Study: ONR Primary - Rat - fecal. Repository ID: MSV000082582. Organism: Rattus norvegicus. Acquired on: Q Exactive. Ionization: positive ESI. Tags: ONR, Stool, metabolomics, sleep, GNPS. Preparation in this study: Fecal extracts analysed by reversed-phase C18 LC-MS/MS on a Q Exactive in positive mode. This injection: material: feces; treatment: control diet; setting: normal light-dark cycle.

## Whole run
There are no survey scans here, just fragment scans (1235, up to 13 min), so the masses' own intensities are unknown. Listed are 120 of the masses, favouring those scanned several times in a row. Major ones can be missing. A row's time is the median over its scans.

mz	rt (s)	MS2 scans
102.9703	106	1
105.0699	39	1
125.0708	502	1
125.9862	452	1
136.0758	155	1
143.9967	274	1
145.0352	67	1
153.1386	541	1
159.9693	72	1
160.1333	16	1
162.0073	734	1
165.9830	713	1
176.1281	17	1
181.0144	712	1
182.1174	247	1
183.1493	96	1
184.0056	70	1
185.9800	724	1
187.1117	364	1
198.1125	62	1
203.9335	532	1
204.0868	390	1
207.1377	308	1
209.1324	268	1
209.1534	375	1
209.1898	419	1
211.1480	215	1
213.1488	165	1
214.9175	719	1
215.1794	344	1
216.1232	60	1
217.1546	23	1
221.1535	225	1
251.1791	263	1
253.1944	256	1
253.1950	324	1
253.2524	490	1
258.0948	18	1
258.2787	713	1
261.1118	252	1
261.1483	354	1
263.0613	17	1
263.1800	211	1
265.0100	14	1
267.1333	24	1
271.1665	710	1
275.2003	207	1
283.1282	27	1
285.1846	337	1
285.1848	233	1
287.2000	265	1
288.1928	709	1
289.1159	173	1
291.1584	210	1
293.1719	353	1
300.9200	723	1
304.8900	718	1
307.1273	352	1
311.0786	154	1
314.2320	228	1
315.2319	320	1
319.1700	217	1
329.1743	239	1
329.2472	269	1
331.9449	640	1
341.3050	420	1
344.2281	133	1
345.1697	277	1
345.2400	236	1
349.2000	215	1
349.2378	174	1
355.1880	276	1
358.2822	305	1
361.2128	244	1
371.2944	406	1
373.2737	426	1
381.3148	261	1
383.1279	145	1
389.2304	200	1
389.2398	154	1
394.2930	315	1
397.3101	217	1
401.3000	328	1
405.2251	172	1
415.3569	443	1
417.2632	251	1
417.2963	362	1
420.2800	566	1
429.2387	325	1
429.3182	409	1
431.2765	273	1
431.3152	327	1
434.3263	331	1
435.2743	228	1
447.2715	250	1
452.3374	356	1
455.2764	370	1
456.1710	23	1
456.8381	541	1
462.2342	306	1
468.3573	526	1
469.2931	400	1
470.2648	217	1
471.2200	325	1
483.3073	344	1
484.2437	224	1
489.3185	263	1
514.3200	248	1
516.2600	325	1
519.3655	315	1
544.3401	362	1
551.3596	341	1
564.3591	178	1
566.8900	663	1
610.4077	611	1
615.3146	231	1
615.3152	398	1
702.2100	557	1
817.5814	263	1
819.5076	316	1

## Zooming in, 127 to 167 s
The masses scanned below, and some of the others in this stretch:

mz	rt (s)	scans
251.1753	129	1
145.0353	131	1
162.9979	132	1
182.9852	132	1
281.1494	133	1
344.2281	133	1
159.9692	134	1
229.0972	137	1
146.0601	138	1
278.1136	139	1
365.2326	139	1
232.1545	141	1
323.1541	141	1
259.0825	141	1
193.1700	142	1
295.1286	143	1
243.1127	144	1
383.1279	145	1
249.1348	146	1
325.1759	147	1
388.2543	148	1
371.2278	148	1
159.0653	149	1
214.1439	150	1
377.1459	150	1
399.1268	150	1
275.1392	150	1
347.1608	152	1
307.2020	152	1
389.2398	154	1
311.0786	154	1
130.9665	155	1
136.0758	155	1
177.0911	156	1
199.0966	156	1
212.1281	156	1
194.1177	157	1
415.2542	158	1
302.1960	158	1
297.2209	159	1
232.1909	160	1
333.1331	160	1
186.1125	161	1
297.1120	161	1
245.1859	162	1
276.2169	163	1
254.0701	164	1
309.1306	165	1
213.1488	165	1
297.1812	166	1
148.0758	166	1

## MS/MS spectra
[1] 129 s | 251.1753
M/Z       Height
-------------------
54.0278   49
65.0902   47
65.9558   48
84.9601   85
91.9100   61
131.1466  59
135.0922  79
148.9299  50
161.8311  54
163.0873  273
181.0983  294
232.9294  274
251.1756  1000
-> Composition C14H23N2O2+; not identified further. A better scan would help confirm this.

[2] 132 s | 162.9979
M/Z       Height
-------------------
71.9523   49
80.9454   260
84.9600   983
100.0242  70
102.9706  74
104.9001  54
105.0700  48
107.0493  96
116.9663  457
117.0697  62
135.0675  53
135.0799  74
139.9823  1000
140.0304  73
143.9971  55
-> Reads as inorganic or metal-containing ion. Confidence 0.80.

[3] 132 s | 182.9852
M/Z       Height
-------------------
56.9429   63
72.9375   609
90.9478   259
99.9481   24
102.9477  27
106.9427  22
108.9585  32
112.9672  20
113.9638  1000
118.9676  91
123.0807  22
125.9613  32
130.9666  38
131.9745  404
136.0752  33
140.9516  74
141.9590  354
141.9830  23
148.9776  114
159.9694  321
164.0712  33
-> Reads as inorganic or metal-containing ion. Confidence 0.80.

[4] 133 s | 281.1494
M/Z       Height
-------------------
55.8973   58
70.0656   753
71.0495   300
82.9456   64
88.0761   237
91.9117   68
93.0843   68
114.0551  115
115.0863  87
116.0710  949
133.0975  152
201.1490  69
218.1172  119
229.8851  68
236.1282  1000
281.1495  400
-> Ion formula probably C14H21N2O4+. Confidence 0.79.
Fragment ions: 70.0656 C4H8N+; 71.0495 C4H7O+; 88.0761 C4H10NO+ (loss of C10H11NO3); 114.0551 C5H8NO2+ (loss of C9H13NO2); 115.0863 C5H11N2O+ (loss of C9H10O3); 116.0710 C5H10NO2+ (loss of C9H11NO2); 133.0975 C5H13N2O2+ (loss of C9H8O2); 218.1172 C13H16NO2+ (loss of CH5NO2); 236.1282 C13H18NO3+ (loss of CH3NO); 281.1495 C14H21N2O4+ (precursor)
Ranked candidates for C14H20N2O4 [M+H]+: NCCCC(NC(Cc1ccccc1)C(=O)O)C(=O)O (17%); 2-amino-5-[[2-(4-methoxyphenyl)acetyl]amino]pentanoic acid, COc1ccc(CC(=O)NCCCC(N)C(=O)O)cc1 (7%); NCCCC(NC(=O)CCc1ccc(O)cc1)C(=O)O (in silico) (3%); something else (73%)

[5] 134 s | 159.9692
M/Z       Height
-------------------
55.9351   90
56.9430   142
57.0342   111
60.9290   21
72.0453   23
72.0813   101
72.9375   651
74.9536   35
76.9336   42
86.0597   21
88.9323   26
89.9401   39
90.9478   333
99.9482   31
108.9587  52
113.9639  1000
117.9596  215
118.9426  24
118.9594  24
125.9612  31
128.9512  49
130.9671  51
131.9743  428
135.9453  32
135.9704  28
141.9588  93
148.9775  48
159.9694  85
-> Reads as inorganic or metal-containing ion. Confidence 0.80.

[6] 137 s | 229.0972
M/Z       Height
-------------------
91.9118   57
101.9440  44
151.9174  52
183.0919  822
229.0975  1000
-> C13H13N2O2+; most likely C13H12N2O2 as [M+H]+. No structure assigned. Confidence 0.89.
Fragment ions: 183.0919 C12H11N2+ (loss of CH2O2); 229.0975 C13H13N2O2+ (precursor)

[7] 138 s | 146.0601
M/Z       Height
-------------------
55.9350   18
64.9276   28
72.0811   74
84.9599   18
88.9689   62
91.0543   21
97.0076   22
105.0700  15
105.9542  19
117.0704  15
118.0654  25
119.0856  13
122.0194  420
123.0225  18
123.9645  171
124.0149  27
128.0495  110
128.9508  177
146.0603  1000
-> Ion formula probably C9H8NO+.

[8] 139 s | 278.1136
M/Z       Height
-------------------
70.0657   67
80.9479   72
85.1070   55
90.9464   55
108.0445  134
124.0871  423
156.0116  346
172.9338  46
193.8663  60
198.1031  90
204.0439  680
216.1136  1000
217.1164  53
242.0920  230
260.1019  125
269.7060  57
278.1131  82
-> Composition C13H16N3O4+; not identified further. A better scan would help confirm this. Confidence 0.97.
Fragment ions: 70.0657 C4H8N+; 108.0445 C6H6NO+ (loss of C7H10N2O3); 124.0871 C6H10N3+ (loss of C7H6O4); 198.1031 C12H12N3+ (loss of CH4O4); 216.1136 C12H14N3O+ (loss of CH2O3); 242.0920 C13H12N3O2+ (loss of 2 H2O); 278.1131 C13H16N3O4+ (precursor)

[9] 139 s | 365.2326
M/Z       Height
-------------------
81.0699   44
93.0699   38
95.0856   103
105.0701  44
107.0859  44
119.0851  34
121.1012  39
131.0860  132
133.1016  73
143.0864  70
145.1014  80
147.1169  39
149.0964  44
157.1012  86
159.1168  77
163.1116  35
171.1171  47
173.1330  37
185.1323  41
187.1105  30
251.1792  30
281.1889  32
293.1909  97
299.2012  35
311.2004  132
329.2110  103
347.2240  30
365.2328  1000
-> Precursor loses 2 H2O to 329.2110, 3 H2O to 311.2004. Low-mass fragments fit 173.1330 C13H17+, 171.1171 C13H15+, 159.1168 C12H15+, 157.1012 C12H13+, 149.0964 C10H13O+, 147.1169 C11H15+, 145.1014 C11H13+, 143.0864 C11H11+, 133.1016 C10H13+, 131.0860 C10H11+, 121.1012 C9H13+, 119.0851 C9H11+, 107.0859 C8H11+, 105.0701 C8H9+, 95.0856 C7H11+, 93.0699 C7H9+, 81.0699 C6H9+.

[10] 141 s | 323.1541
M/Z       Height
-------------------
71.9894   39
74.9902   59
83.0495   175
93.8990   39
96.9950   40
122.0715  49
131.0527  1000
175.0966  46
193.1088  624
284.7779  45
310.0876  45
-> Low-mass fragments fit 83.0495 C5H7O+. Candidate ion formulas, none certain: C15H23N4O2S+ 0.21.

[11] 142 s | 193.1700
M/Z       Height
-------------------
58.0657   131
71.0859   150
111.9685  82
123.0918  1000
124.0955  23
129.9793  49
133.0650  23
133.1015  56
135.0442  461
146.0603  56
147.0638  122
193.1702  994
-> Ion formula probably C12H21N2+. Confidence 0.88.
Fragment ions: 58.0657 C3H8N+ (loss of C9H13N); 71.0859 C5H11+ (loss of C7H10N2); 123.0918 C7H11N2+ (loss of C5H10); 133.1015 C10H13+ (loss of C2H8N2); 193.1702 C12H21N2+ (precursor)

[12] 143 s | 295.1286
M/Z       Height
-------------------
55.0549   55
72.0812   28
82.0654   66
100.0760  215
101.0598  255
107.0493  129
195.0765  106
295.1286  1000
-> Ion formula probably C14H19N2O5+. Confidence 0.69.
Fragment ions: 55.0549 C4H7+; 72.0812 C4H10N+; 82.0654 C5H8N+; 100.0760 C5H10NO+ (loss of C9H9NO4); 101.0598 C5H9O2+ (loss of C9H10N2O3); 107.0493 C7H7O+ (loss of C7H12N2O4); 195.0765 C9H11N2O3+ (loss of C5H8O2); 295.1286 C14H19N2O5+ (precursor)

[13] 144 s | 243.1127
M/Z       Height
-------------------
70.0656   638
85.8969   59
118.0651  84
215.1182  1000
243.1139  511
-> C14H15N2O2+; most likely C14H14N2O2 as [M+H]+. No structure assigned. Confidence 0.88.
Fragment ions: 70.0656 C4H8N+ (loss of C10H7NO2); 118.0651 C8H8N+ (loss of C6H7NO2); 215.1182 C13H15N2O+ (loss of CO); 243.1139 C14H15N2O2+ (precursor)
Ranked candidates: O=C1C2Cc3ccccc3N2C(=O)C2CCCN12 as [M+H]+ (22%); O=C1NC(=Cc2ccccc2)C(=O)N2CCCC12 as [M+H]+ (10%); cyclo(tyrosyl-prolyl), O=C1NC(Cc2ccc(O)cc2)C(=O)N2CCCC12 as [M+H-H2O]+ (8%); something else (60%)

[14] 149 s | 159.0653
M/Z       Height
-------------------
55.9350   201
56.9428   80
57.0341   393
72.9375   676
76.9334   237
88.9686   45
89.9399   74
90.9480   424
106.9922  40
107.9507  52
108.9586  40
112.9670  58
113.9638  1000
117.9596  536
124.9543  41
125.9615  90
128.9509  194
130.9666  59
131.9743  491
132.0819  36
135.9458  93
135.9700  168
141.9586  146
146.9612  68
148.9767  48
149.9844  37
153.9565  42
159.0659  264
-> Ion formula probably C7H11O4+. A better scan would help confirm this. Much of the strong signal is not assigned to this ion.

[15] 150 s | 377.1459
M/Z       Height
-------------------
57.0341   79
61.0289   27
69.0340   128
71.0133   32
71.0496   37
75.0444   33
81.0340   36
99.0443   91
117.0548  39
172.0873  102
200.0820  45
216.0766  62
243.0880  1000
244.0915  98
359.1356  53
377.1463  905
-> Putatively Riboflavin (C17H20N4O6, [M+H]+): Cc1cc2nc3c(O)nc(=O)nc-3n(CC(O)C(O)C(O)CO)c2cc1C.
Fragment ions: 57.0341 C3H5O+; 61.0289 C2H5O2+; 69.0340 C4H5O+; 71.0133 C3H3O2+; 71.0496 C4H7O+; 75.0444 C3H7O2+; 81.0340 C5H5O+; 99.0443 C5H7O2+; 117.0548 C5H9O3+; 172.0873 C10H10N3+; 200.0820 C11H10N3O+ (loss of C6H11NO5); 216.0766 C11H10N3O2+ (loss of C6H11NO4); 243.0880 C12H11N4O2+ (*n1c2nc(=O)nc(O)c-2nc2cc(C)c(C)cc21); 359.1356 C17H19N4O5+ (loss of H2O); 377.1463 C17H21N4O6+ (precursor)

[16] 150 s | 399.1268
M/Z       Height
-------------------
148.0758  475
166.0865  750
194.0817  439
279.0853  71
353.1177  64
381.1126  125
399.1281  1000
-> Comes out with scan 15, and together they fit one molecule, C17H20N4O6, as [M+H]+ there and [M+Na]+ here. [M+Na]+ of C17H20N4O6, probably Riboflavin, Cc1cc2nc3c(=O)[nH]c(=O)nc-3n(CC(O)C(O)C(O)CO)c2cc1C. Confidence 0.86.
Fragment ions: 148.0758 C9H10NO+; 166.0865 C9H12NO2+; 194.0817 C10H12NO3+; 399.1281 C17H20N4NaO6+ (precursor)
Ranked candidates for C17H20N4O6 [M+Na]+: Riboflavin, Cc1cc2nc3c(=O)[nH]c(=O)nc-3n(CC(O)C(O)C(O)CO)c2cc1C (86%); something else (14%)

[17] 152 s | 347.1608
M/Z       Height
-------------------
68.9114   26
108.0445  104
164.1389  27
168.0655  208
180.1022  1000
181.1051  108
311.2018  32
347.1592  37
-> Ion formula probably C18H23N2O5+. A better scan would help confirm this. Confidence 0.52.
Fragment ions: 108.0445 C6H6NO+; 168.0655 C8H10NO3+ (loss of C10H13NO2); 180.1022 C10H14NO2+ (loss of C8H9NO3); 347.1592 C18H23N2O5+ (precursor)

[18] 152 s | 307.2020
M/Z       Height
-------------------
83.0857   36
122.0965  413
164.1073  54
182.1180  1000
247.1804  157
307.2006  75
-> C17H27N2O3+; most likely C17H26N2O3 as [M+H]+. No structure assigned. Confidence 0.79.
Fragment ions: 122.0965 C8H12N+ (loss of C9H15NO3); 164.1073 C10H14NO+ (loss of C7H13NO2); 182.1180 C10H16NO2+ (loss of C7H11NO); 247.1804 C15H23N2O+ (loss of C2H4O2); 307.2006 C17H27N2O3+ (precursor)

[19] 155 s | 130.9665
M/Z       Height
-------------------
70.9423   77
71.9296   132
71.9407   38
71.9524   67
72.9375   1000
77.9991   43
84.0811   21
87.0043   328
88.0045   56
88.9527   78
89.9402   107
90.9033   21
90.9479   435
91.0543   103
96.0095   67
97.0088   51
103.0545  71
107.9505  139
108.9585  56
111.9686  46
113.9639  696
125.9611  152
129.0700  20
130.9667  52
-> Reads as inorganic or metal-containing ion. Confidence 0.80.

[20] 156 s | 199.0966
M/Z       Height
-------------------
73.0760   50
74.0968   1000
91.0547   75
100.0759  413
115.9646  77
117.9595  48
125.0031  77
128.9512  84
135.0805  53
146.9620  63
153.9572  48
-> Ion formula probably C10H15O4+. A better scan would help confirm this. Much of the strong signal is not assigned to this ion.

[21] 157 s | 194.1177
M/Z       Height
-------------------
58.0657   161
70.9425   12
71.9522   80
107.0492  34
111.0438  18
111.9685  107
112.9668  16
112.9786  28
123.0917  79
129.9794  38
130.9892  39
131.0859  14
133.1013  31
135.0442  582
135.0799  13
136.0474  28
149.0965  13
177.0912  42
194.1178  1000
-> C11H16NO2+; most likely C11H16NO2 as [M]+. No structure assigned. Confidence 0.79.
Fragment ions: 58.0657 C3H8N+ (loss of C8H8O2); 107.0492 C7H7O+ (loss of C4H9NO); 133.1013 C10H13+ (loss of CH3NO2); 135.0442 C8H7O2+ (loss of C3H9N); 177.0912 C11H13O2+ (loss of NH3); 194.1178 C11H16NO2+ (precursor)
Ranked candidates for C11H16NO2 [M]+: (4-carboxyphenyl)methyl-trimethylazanium, C[N+](C)(C)Cc1ccc(C(=O)O)cc1 (48%); (3-carboxyphenyl)methyl-trimethylazanium, C[N+](C)(C)Cc1cccc(C(=O)O)c1 (3%); something else (49%)

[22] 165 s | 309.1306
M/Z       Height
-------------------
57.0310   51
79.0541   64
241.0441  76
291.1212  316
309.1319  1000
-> Composition C14H22NaO6+; not identified further. Confidence 0.93.
Fragment ions: 79.0541 C6H7+; 291.1212 C14H20NaO5+ (loss of H2O); 309.1319 C14H22NaO6+ (precursor)

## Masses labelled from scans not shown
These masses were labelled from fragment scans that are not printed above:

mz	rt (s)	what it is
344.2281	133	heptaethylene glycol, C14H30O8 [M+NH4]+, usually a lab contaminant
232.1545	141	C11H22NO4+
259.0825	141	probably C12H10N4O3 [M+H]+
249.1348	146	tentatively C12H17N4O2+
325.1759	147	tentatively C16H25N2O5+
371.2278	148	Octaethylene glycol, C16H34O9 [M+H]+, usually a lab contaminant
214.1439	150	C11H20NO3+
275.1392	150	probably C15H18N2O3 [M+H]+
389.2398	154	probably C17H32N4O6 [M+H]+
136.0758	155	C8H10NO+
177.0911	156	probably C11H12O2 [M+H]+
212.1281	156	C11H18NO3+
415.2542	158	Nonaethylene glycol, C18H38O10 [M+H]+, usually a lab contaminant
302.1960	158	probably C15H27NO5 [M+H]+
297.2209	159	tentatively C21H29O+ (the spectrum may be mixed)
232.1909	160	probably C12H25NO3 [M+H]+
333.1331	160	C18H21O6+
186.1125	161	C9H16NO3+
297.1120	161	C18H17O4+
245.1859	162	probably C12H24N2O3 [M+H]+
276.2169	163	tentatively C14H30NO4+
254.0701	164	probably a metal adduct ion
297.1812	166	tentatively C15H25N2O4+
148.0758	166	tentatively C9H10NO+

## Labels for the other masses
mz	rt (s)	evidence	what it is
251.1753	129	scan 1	probably C14H23N2O2+
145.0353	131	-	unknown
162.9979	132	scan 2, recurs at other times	probably an inorganic or metal-containing ion (perhaps background, or a peak's tail)
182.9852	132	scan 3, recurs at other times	probably an inorganic or metal-containing ion (perhaps background, or a peak's tail)
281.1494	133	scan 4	tentatively C14H21N2O4+
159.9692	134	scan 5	probably an inorganic or metal-containing ion
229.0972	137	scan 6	probably C13H12N2O2 [M+H]+
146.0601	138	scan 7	tentatively C9H8NO+
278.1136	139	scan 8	probably C13H16N3O4+
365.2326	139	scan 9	unknown
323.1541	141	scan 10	unknown
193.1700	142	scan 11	tentatively C12H21N2+
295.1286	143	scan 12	tentatively C14H19N2O5+
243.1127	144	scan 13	probably C14H14N2O2 [M+H]+
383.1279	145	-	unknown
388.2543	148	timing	probably [M+NH4]+ of the molecule that gives 371.2278 (Octaethylene glycol), usually a lab contaminant
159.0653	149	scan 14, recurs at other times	tentatively C7H11O4+ (the spectrum may be mixed) (perhaps background, or a peak's tail)
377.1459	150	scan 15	putatively Riboflavin, C17H20N4O6 [M+H]+
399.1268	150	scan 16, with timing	probably [M+Na]+ of the molecule that gives 377.1459 (putatively Riboflavin)
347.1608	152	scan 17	tentatively C18H23N2O5+
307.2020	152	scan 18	probably C17H26N2O3 [M+H]+
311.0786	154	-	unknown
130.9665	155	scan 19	probably an inorganic or metal-containing ion
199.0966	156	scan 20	tentatively C10H15O4+ (the spectrum may be mixed)
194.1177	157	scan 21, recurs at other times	probably C11H16NO2 [M]+ (perhaps background, or a peak's tail)
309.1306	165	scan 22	C14H22NaO6+
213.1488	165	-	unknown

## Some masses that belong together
- At 148 s, 2 masses probably come from one molecule, Octaethylene glycol (C16H34O9), usually a lab contaminant: 371.2278 [M+H]+ and 388.2543 [M+NH4]+.
- At 150 s, 2 masses probably come from one molecule, putatively Riboflavin (C17H20N4O6): 377.1459 [M+H]+ and 399.1268 [M+Na]+.